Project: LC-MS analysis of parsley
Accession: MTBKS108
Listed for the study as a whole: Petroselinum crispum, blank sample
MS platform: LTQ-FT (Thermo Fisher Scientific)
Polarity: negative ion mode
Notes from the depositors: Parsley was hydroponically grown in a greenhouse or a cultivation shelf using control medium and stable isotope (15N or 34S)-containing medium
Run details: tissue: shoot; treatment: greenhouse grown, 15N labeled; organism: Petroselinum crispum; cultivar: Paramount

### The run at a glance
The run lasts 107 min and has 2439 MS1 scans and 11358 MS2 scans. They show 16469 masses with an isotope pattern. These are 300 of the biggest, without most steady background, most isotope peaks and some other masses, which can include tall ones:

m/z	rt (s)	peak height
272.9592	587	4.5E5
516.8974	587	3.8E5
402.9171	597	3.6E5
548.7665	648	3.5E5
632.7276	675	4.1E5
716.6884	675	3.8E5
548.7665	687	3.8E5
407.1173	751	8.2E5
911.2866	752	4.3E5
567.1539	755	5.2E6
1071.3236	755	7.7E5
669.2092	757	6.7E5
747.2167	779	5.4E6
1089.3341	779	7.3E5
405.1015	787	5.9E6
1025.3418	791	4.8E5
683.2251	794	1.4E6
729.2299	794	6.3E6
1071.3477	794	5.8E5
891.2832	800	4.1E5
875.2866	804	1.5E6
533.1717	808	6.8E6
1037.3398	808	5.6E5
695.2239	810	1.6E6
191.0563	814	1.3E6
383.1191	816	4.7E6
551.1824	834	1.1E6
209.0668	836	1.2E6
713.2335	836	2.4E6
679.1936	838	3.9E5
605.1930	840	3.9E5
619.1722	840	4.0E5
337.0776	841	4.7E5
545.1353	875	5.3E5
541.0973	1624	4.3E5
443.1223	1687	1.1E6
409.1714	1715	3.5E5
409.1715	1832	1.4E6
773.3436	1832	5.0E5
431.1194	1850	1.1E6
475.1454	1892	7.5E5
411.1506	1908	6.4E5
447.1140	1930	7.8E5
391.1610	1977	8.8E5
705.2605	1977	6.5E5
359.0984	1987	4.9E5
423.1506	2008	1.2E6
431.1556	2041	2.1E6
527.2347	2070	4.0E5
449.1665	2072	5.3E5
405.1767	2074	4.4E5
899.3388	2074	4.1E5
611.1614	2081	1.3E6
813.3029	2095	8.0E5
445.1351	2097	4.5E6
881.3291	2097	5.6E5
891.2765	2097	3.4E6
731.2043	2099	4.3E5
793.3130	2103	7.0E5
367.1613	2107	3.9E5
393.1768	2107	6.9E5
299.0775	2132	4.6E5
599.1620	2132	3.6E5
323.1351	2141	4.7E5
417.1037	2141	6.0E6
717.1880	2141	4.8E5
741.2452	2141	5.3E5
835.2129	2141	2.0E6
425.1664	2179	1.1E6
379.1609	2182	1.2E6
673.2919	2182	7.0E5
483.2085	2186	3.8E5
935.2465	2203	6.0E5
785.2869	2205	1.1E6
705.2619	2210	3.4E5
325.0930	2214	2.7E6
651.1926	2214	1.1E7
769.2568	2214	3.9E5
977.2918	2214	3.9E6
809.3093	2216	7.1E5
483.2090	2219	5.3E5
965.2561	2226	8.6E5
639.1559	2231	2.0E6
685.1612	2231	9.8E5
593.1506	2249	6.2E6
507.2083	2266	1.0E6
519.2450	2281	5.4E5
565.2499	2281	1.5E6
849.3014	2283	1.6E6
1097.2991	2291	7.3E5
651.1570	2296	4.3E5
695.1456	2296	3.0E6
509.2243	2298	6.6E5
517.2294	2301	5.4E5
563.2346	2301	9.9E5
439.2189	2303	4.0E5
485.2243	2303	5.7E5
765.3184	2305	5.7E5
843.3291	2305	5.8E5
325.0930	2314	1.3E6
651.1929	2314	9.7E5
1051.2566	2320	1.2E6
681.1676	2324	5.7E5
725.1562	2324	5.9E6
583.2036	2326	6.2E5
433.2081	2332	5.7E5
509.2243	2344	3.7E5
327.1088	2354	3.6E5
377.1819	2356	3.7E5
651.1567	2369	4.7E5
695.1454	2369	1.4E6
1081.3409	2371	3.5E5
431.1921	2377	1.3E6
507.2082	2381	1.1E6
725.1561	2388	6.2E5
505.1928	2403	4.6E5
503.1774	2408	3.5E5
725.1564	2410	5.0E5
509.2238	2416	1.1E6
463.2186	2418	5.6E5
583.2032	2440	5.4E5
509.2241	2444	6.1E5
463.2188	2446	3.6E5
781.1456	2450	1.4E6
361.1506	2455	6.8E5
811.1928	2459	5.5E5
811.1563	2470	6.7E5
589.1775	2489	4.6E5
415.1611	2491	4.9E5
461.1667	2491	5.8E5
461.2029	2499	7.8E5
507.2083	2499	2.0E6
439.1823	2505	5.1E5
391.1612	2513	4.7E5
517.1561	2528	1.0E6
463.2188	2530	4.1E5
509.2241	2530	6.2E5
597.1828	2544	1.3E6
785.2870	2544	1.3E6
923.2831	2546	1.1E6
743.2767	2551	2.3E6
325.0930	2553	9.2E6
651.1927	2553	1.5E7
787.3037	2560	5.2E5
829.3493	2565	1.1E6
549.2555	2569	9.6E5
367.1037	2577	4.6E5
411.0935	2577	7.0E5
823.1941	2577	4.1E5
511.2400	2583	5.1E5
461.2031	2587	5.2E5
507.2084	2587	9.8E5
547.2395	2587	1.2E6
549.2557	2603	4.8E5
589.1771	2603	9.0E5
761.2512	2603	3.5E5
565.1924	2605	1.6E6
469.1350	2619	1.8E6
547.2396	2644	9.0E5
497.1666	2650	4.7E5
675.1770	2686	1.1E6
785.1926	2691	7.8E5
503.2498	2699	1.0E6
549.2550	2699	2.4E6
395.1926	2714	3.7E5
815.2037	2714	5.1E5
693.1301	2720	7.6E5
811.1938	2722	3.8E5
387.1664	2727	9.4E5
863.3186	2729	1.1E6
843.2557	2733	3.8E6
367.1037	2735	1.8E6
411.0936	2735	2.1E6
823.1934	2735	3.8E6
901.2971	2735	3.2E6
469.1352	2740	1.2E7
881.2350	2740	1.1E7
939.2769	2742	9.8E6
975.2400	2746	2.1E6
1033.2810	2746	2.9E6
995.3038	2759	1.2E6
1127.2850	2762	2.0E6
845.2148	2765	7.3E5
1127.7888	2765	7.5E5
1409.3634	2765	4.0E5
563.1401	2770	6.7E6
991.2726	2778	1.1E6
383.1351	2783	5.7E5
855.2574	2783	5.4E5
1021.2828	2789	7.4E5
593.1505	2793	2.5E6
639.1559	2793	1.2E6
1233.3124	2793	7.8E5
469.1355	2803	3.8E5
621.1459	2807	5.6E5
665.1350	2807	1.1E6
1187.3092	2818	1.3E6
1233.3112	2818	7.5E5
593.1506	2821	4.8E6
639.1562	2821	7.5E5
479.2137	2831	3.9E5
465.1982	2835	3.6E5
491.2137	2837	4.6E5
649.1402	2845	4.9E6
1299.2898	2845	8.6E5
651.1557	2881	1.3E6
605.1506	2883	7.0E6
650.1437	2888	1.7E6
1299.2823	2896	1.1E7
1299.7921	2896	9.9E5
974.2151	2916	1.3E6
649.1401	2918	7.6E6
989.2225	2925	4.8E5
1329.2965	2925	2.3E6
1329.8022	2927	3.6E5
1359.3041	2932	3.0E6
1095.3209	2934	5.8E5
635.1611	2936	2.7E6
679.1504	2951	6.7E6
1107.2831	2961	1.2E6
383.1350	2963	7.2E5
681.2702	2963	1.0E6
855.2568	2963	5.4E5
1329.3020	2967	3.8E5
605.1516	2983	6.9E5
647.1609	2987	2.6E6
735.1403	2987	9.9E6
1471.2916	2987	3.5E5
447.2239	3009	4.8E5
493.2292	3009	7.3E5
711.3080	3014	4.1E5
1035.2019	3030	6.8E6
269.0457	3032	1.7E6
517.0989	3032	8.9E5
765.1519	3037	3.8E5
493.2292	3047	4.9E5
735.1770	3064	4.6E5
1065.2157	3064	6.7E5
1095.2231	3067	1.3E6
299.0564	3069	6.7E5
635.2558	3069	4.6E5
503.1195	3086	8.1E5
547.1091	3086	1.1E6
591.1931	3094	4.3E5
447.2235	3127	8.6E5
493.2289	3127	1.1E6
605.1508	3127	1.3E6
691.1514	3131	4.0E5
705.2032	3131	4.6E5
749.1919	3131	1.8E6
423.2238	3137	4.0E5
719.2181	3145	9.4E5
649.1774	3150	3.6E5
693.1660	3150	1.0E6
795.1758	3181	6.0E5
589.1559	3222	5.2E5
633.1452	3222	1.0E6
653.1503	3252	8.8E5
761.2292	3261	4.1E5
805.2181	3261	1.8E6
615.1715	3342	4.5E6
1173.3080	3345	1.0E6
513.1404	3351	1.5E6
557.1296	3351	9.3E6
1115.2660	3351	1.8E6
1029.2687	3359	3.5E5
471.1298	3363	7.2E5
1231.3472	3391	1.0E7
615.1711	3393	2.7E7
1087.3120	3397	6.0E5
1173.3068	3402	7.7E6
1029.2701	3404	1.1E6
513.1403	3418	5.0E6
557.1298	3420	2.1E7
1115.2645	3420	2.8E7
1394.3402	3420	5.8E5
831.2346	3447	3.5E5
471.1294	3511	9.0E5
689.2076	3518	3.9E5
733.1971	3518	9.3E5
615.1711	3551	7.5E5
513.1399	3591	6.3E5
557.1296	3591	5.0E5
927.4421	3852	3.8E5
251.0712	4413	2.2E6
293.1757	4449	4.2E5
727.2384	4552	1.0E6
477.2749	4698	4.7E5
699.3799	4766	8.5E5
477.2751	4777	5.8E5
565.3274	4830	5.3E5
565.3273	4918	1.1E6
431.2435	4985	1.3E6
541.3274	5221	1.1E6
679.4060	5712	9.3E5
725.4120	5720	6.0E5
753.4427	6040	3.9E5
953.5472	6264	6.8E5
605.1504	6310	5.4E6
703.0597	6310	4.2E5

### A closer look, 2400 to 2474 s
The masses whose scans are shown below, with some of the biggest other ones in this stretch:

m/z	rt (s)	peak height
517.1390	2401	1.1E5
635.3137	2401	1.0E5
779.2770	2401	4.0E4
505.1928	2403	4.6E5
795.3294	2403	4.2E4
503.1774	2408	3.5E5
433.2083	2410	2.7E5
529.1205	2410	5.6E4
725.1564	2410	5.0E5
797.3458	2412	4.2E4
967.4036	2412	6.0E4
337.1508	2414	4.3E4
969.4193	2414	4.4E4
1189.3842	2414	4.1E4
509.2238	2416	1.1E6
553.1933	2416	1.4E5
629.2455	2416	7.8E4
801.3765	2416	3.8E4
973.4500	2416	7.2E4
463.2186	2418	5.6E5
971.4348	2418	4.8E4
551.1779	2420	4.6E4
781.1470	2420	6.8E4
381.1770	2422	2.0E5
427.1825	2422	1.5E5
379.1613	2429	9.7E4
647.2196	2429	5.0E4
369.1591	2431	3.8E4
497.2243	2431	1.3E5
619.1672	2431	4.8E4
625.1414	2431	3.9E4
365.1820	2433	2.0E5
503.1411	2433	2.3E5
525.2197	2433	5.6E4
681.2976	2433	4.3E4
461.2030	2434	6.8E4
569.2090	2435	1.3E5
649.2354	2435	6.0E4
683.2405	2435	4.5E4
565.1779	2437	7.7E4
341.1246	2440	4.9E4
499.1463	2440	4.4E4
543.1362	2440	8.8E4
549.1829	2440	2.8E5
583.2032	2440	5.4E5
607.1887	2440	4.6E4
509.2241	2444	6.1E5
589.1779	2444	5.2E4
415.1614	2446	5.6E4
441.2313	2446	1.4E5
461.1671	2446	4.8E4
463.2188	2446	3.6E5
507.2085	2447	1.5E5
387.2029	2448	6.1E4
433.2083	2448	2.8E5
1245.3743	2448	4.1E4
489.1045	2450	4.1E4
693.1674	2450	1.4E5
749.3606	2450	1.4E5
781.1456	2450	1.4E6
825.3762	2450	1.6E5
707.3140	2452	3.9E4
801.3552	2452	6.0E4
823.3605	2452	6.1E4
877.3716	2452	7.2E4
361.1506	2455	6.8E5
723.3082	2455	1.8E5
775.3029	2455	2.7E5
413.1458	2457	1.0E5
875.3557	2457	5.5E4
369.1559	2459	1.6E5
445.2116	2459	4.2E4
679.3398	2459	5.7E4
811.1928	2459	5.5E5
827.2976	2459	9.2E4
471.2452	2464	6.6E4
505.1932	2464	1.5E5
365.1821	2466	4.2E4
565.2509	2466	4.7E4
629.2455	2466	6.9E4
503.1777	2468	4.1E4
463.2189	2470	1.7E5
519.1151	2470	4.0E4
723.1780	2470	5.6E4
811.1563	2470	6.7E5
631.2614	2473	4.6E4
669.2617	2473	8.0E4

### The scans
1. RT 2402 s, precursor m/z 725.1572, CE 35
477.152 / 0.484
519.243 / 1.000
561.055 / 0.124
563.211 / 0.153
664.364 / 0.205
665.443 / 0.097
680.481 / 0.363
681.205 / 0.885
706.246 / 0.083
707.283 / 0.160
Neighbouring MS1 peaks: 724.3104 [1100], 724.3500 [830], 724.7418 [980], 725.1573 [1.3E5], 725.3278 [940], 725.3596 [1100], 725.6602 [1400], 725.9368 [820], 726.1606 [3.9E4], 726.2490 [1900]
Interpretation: Ion formula probably C31H33O20-. A better scan would help confirm this. Some main peaks are unassigned, so the spectrum may be mixed.

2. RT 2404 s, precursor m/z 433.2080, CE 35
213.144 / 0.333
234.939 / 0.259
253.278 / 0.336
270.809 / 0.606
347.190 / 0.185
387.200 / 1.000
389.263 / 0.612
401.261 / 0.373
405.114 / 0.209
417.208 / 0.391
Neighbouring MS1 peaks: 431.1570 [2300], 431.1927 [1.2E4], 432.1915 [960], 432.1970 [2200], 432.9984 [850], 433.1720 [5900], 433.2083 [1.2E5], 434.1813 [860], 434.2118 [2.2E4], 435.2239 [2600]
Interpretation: Ion formula probably C20H33O10-. A better scan would help confirm this. Some main peaks are unassigned, so the spectrum may be mixed.

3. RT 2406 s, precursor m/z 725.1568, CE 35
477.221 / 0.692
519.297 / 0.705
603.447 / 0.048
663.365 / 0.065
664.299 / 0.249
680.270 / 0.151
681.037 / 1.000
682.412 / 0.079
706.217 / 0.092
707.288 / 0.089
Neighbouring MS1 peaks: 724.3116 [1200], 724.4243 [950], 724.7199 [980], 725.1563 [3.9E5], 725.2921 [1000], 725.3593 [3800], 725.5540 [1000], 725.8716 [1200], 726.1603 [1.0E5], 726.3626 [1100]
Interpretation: Ion formula probably C31H33O20-. A better scan would help confirm this. Some main peaks are unassigned, so the spectrum may be mixed.

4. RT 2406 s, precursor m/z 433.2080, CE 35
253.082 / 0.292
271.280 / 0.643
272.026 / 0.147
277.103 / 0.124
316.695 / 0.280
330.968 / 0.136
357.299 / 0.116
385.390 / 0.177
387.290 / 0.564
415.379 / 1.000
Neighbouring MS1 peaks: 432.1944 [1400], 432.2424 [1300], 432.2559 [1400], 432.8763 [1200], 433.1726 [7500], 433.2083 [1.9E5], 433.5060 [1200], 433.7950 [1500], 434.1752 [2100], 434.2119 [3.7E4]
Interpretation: Ion formula probably C20H33O10-. A better scan would help confirm this. Some main peaks are unassigned, so the spectrum may be mixed.

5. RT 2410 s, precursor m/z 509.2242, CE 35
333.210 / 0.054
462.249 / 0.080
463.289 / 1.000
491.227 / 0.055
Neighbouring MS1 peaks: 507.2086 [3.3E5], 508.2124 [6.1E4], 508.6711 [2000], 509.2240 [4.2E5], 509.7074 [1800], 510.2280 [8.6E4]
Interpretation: Ion formula probably C22H37O13-. Another ion of the same compound would help confirm this. Some main peaks are unassigned, so the spectrum may be mixed.

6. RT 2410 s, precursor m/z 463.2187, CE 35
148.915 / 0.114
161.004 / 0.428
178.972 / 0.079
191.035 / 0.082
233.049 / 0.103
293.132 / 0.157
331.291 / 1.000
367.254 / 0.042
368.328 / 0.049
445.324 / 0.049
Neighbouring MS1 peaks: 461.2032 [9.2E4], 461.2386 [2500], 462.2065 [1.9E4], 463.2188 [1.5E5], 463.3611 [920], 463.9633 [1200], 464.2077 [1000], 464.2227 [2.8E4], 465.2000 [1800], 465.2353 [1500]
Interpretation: Ion formula probably C21H35O11-. A better scan would help confirm this. Some main peaks are unassigned, so the spectrum may be mixed.

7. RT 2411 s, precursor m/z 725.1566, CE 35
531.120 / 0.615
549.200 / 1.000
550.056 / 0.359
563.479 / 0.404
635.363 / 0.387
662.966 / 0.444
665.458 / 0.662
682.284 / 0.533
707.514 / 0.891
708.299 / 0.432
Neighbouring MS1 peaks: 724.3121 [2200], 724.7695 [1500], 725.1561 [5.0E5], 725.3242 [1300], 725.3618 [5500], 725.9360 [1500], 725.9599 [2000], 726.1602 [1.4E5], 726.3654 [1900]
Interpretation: Ion formula probably C31H33O20-. A better scan would help confirm this. Some main peaks are unassigned, so the spectrum may be mixed.

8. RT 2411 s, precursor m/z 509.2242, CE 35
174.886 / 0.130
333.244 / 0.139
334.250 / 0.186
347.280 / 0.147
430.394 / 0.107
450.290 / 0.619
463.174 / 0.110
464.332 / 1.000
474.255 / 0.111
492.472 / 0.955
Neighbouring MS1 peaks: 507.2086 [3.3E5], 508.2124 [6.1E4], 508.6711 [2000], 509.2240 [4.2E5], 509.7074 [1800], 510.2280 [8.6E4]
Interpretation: Ion formula probably C22H37O13-. Another ion of the same compound would help confirm this. Some main peaks are unassigned, so the spectrum may be mixed.

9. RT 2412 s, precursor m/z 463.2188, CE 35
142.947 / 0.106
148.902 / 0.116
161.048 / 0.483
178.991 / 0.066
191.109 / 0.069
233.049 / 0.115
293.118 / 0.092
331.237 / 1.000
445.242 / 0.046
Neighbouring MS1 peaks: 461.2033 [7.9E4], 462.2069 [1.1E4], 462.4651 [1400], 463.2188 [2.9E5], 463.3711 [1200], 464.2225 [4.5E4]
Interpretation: Ion formula probably C21H35O11-. A better scan would help confirm this. Some main peaks are unassigned, so the spectrum may be mixed.

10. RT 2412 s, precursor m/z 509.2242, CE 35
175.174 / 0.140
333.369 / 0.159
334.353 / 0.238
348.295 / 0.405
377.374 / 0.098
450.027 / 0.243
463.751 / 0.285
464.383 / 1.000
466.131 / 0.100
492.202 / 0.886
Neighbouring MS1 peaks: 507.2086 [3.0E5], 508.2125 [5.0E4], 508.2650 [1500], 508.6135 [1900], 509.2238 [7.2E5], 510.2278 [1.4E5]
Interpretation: Ion formula probably C22H37O13-. Another ion of the same compound would help confirm this. Some main peaks are unassigned, so the spectrum may be mixed.

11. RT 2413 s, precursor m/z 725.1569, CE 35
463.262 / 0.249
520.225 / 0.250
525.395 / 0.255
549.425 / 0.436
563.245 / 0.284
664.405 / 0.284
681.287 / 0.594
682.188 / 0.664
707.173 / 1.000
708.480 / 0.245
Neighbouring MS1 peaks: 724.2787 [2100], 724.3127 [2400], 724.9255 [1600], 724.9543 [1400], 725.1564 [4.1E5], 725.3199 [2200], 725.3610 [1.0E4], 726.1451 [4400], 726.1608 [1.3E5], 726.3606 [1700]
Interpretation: Ion formula probably C31H33O20-. A better scan would help confirm this. Some main peaks are unassigned, so the spectrum may be mixed.

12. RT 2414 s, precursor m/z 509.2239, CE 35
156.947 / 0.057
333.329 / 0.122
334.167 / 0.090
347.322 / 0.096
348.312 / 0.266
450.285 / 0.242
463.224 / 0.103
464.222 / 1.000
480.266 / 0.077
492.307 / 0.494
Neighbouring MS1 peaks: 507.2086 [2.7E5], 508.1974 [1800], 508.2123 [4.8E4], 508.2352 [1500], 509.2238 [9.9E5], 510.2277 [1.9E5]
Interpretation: Ion formula probably C22H37O13-. Some main peaks are unassigned, so the spectrum may be mixed.

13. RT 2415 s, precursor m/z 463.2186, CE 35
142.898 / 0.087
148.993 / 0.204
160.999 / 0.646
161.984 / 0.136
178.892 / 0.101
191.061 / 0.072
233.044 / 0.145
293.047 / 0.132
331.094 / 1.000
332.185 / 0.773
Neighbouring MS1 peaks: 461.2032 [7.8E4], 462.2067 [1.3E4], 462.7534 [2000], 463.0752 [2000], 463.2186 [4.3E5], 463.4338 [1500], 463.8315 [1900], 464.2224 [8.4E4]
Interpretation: Ion formula probably C21H35O11-. A better scan would help confirm this. Some main peaks are unassigned, so the spectrum may be mixed.

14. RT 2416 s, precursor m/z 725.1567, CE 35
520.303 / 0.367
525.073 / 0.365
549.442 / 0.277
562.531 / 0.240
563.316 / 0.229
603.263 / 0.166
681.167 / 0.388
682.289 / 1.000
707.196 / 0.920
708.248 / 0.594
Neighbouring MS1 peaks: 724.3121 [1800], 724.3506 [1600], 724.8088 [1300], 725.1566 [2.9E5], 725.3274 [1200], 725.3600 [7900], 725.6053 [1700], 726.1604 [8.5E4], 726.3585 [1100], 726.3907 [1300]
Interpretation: Ion formula probably C31H33O20-. Some main peaks are unassigned, so the spectrum may be mixed.

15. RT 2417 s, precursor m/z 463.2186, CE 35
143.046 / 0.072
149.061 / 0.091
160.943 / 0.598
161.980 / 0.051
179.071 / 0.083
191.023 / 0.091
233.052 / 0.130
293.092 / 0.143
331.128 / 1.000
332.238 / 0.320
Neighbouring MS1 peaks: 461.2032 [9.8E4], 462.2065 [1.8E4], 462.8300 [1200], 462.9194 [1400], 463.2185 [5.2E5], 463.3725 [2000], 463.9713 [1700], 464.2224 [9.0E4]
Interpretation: Ion formula probably C21H35O11-. A better scan would help confirm this. Some main peaks are unassigned, so the spectrum may be mixed.

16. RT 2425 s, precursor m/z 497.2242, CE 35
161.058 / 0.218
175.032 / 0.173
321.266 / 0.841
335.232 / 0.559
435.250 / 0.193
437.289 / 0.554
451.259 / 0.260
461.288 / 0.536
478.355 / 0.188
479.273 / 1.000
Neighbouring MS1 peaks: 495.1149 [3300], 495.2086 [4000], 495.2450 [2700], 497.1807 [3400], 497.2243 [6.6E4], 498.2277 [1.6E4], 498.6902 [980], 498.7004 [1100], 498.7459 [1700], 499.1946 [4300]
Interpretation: Ion formula probably C21H37O13-. A better scan would help confirm this. Some main peaks are unassigned, so the spectrum may be mixed.

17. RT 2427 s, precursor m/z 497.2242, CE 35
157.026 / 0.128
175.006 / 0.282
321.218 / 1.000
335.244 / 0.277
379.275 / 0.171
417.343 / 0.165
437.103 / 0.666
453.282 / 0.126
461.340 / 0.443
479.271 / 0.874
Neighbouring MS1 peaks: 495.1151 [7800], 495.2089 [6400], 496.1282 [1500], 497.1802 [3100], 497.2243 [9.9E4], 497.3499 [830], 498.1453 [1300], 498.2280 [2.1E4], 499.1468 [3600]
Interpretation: Ion formula probably C21H37O13-. A better scan would help confirm this. Some main peaks are unassigned, so the spectrum may be mixed.

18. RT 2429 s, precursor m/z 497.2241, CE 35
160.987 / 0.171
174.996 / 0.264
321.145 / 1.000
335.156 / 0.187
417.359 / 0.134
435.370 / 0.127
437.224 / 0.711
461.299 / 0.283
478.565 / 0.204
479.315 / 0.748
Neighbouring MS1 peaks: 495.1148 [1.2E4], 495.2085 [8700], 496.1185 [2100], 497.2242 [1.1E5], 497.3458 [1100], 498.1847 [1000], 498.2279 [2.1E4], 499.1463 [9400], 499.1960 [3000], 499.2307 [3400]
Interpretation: Ion formula probably C21H37O13-. A better scan would help confirm this. Some main peaks are unassigned, so the spectrum may be mixed.

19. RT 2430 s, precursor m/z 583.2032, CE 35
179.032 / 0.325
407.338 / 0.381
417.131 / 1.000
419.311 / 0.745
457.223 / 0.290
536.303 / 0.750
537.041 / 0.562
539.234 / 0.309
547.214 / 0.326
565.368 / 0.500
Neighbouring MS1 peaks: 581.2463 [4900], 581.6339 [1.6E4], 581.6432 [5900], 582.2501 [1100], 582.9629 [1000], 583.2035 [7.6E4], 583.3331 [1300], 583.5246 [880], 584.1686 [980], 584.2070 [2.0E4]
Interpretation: Ion formula probably C27H35O14-. Some main peaks are unassigned, so the spectrum may be mixed.

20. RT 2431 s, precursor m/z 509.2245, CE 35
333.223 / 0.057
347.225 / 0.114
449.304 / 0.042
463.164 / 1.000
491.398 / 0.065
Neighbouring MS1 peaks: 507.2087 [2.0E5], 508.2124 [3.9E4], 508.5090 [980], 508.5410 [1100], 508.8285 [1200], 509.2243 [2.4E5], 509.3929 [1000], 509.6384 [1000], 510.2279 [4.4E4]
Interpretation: Ion formula probably C22H37O13-. A better scan would help confirm this. Some main peaks are unassigned, so the spectrum may be mixed.

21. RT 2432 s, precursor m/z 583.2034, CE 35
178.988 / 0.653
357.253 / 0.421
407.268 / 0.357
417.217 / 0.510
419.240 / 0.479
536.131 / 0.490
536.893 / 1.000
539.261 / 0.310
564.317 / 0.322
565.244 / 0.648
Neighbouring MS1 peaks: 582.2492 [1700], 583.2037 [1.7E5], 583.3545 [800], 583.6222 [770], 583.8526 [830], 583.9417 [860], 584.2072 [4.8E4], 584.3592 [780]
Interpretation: Ion formula probably C27H35O14-. A better scan would help confirm this. Some main peaks are unassigned, so the spectrum may be mixed.

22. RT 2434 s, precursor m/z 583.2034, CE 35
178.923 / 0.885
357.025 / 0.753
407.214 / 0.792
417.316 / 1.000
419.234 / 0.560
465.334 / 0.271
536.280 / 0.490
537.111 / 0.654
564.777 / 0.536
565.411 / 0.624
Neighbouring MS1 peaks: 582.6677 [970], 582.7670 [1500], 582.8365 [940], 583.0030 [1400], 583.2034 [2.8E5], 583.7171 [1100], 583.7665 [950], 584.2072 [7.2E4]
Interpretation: Ion formula probably C27H35O14-. A better scan would help confirm this. Some main peaks are unassigned, so the spectrum may be mixed.

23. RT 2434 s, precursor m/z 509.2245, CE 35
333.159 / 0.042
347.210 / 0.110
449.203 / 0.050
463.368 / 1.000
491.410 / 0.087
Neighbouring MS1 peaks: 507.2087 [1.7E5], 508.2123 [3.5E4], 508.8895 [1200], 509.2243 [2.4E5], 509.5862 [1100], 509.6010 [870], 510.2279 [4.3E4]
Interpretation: Ion formula probably C22H37O13-. A better scan would help confirm this. Some main peaks are unassigned, so the spectrum may be mixed.

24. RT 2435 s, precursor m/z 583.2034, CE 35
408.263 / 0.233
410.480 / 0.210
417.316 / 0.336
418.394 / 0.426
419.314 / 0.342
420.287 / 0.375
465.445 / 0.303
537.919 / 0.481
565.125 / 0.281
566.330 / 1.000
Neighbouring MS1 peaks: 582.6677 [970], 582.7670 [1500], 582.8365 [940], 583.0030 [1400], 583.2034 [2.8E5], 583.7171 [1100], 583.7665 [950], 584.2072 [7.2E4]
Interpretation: Ion formula probably C27H35O14-. A better scan would help confirm this. Some main peaks are unassigned, so the spectrum may be mixed.

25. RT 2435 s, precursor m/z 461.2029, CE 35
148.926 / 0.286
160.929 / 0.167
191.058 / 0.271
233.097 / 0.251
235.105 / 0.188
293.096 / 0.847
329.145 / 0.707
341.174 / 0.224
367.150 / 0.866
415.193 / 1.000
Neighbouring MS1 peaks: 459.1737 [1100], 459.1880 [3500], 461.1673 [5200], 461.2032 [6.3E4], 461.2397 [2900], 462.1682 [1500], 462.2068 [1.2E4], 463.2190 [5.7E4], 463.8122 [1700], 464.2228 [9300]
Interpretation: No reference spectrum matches. Ranked ion formulas (unconfirmed): C23H30FN4O3S-, score 0.21.

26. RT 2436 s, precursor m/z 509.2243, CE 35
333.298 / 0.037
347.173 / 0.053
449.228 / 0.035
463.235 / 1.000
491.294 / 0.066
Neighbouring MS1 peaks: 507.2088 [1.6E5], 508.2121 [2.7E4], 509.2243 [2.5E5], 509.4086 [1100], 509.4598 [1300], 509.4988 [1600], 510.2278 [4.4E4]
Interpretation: Ion formula probably C22H37O13-. A better scan would help confirm this. Some main peaks are unassigned, so the spectrum may be mixed.

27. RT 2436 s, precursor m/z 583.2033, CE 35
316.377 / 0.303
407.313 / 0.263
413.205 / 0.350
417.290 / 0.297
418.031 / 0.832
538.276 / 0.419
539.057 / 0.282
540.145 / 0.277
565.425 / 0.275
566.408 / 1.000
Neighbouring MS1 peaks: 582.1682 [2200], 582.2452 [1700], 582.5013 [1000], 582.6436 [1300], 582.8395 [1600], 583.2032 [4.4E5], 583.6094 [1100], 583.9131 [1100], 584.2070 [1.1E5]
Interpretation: Ion formula probably C27H35O14-. A better scan would help confirm this. Some main peaks are unassigned, so the spectrum may be mixed.

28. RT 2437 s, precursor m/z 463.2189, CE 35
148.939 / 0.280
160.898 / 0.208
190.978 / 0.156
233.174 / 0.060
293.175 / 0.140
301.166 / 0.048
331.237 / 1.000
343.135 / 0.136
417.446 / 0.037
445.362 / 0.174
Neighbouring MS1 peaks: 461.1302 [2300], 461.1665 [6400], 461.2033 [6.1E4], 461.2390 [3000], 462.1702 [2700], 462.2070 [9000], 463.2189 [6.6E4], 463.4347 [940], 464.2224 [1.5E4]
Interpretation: Ion formula probably C21H35O11-. Another ion of the same compound would help confirm this. Some main peaks are unassigned, so the spectrum may be mixed.

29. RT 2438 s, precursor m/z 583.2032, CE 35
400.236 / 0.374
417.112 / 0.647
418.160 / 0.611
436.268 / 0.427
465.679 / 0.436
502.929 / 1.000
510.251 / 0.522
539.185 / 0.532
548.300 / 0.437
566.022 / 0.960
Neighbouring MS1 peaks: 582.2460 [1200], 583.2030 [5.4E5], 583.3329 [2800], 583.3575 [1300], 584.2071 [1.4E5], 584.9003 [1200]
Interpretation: Ion formula probably C27H35O14-. A better scan would help confirm this. Some main peaks are unassigned, so the spectrum may be mixed.

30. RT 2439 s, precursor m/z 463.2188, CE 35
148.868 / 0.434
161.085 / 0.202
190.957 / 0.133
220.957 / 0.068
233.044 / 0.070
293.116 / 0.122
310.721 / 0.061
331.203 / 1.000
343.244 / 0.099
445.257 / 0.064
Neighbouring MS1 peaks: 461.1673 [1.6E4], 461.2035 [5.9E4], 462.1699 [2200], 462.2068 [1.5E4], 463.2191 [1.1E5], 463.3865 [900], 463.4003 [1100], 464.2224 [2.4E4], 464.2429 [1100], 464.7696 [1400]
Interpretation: Ion formula probably C21H35O11-. Another ion of the same compound would help confirm this. Some main peaks are unassigned, so the spectrum may be mixed.

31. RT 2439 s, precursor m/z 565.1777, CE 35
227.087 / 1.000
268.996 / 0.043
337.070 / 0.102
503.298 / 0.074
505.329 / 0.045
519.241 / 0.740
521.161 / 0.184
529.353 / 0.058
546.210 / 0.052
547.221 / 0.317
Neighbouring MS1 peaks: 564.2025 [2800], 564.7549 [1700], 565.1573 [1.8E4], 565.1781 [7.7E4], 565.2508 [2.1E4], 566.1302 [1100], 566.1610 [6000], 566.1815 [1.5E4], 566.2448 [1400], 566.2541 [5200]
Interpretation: Ion formula probably C23H33O16-. Some main peaks are unassigned, so the spectrum may be mixed.

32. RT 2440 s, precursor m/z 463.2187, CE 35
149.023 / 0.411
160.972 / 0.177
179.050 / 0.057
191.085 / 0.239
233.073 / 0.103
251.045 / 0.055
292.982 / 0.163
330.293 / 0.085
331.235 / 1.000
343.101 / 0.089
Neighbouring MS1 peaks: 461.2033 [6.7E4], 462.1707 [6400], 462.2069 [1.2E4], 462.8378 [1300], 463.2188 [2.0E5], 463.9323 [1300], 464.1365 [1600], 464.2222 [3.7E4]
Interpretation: Ion formula probably C21H35O11-. A better scan would help confirm this. Some main peaks are unassigned, so the spectrum may be mixed.

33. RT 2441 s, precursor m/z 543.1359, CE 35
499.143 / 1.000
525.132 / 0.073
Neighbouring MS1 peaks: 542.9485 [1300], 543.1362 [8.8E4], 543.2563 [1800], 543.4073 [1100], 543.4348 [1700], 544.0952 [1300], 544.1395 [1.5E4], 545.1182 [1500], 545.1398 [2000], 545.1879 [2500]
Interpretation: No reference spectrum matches. Ranked ion formulas (unconfirmed): C17H28N4O14P-, score 0.19.

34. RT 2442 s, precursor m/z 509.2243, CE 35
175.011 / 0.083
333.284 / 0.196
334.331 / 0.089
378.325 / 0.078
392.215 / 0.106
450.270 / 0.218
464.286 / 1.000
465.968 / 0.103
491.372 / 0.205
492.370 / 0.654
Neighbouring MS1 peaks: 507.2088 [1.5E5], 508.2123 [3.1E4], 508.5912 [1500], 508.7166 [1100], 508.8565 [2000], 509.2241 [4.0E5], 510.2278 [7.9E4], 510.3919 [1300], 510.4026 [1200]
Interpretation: Ion formula probably C22H37O13-. A better scan would help confirm this. Some main peaks are unassigned, so the spectrum may be mixed.

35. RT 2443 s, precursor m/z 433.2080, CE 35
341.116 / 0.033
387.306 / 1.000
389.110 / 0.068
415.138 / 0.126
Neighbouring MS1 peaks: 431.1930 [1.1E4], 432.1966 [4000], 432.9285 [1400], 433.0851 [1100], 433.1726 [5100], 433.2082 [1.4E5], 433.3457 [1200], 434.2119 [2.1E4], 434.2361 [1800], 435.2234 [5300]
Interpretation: Composition C20H33O10-; not identified further. A better scan would help confirm this. Some main peaks are unassigned, so the spectrum may be mixed.

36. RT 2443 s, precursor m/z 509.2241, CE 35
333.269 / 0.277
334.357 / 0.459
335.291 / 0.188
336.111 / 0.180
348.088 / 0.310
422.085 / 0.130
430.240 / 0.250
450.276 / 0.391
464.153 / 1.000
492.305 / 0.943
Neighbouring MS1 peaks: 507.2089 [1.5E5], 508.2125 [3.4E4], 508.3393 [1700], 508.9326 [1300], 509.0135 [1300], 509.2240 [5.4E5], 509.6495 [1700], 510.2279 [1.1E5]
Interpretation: Ion formula probably C22H37O13-. A better scan would help confirm this. Some main peaks are unassigned, so the spectrum may be mixed.

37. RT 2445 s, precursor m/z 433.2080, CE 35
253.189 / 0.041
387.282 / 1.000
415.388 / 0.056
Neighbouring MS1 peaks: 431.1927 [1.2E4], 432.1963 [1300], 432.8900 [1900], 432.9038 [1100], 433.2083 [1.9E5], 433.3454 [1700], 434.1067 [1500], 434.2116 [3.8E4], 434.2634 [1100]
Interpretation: Composition C20H33O10-; not identified further. A better scan would help confirm this. Some main peaks are unassigned, so the spectrum may be mixed.

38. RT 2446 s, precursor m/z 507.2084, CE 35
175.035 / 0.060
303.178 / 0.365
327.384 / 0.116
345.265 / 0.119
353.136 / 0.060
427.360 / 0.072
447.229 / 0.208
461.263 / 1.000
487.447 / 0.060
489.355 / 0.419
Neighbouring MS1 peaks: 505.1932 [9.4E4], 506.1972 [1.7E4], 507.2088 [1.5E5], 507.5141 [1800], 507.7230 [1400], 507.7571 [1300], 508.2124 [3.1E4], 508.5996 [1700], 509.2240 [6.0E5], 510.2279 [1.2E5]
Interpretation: Ion formula probably C22H35O13-. Some main peaks are unassigned, so the spectrum may be mixed.

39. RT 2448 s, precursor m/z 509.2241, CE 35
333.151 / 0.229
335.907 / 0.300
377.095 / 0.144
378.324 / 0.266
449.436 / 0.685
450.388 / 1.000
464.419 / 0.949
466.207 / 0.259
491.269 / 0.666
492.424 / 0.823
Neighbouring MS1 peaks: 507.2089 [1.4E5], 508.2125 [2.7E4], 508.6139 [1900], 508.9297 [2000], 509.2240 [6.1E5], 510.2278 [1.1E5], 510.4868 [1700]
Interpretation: Ion formula probably C22H37O13-. A better scan would help confirm this. Some main peaks are unassigned, so the spectrum may be mixed.

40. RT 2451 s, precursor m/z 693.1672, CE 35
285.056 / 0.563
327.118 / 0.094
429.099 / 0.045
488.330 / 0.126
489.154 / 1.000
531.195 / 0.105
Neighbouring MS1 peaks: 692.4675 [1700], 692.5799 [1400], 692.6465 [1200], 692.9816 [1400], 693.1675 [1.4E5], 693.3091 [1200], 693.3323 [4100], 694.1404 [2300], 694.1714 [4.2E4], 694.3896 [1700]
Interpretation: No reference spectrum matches. Ranked ion formulas (unconfirmed): C35H35O11P2-, score 0.29.

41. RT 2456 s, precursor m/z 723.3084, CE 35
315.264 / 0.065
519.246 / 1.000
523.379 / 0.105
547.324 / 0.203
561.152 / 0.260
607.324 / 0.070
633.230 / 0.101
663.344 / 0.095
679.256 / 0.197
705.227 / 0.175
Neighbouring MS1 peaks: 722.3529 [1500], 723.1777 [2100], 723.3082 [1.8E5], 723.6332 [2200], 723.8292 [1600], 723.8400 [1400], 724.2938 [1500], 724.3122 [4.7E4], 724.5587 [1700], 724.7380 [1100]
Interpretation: Ion formula probably C32H51O18-.

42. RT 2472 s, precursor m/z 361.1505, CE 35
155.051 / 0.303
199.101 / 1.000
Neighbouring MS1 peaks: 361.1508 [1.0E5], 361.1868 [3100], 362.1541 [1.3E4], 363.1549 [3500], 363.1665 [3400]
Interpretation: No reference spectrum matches. Ranked ion formulas (unconfirmed): C20H26ClN2S-, score 0.58. If right, neutral C20H27ClN2S, [M-H]-.

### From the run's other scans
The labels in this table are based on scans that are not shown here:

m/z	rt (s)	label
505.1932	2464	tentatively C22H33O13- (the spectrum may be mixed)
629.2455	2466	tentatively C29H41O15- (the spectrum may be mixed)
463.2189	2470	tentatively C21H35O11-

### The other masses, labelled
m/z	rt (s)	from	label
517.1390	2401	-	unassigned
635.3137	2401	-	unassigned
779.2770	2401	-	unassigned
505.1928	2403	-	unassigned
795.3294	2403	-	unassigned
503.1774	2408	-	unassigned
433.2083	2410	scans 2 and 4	tentatively C20H33O10- (the spectrum may be mixed)
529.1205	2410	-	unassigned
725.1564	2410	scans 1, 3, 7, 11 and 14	tentatively C31H33O20- (the spectrum may be mixed)
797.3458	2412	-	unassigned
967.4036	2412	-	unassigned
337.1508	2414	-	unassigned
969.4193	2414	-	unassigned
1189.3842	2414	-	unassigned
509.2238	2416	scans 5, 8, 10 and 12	tentatively C22H37O13- (the spectrum may be mixed)
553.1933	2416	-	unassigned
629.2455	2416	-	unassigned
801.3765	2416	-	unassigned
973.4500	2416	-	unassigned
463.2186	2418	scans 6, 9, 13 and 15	tentatively C21H35O11- (the spectrum may be mixed)
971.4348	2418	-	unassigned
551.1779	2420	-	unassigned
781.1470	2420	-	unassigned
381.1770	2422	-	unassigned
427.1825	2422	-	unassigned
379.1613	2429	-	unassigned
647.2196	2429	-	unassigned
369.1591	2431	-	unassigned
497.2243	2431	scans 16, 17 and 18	tentatively C21H37O13- (the spectrum may be mixed)
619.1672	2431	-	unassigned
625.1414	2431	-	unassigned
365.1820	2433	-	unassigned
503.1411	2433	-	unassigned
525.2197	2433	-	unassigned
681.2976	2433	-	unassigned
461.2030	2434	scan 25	unassigned
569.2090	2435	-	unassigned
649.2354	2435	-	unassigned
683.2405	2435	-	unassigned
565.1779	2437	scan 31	tentatively C23H33O16- (the spectrum may be mixed)
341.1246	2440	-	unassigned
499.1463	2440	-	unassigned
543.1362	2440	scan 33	unassigned
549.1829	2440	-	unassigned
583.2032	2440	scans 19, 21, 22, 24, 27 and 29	tentatively C27H35O14- (the spectrum may be mixed)
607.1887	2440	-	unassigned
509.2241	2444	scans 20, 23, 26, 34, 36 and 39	tentatively C22H37O13- (the spectrum may be mixed)
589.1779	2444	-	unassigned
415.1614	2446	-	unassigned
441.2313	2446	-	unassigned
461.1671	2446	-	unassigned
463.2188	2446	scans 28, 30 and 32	tentatively C21H35O11- (the spectrum may be mixed)
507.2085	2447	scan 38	tentatively C22H35O13- (the spectrum may be mixed)
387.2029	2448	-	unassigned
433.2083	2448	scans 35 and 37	probably C20H33O10- (the spectrum may be mixed)
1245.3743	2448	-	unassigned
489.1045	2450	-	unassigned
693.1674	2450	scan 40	unassigned
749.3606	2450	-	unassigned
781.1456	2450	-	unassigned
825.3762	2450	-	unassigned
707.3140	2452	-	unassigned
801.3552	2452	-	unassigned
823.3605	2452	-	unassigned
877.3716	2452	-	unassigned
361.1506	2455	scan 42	unassigned
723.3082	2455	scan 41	tentatively C32H51O18-
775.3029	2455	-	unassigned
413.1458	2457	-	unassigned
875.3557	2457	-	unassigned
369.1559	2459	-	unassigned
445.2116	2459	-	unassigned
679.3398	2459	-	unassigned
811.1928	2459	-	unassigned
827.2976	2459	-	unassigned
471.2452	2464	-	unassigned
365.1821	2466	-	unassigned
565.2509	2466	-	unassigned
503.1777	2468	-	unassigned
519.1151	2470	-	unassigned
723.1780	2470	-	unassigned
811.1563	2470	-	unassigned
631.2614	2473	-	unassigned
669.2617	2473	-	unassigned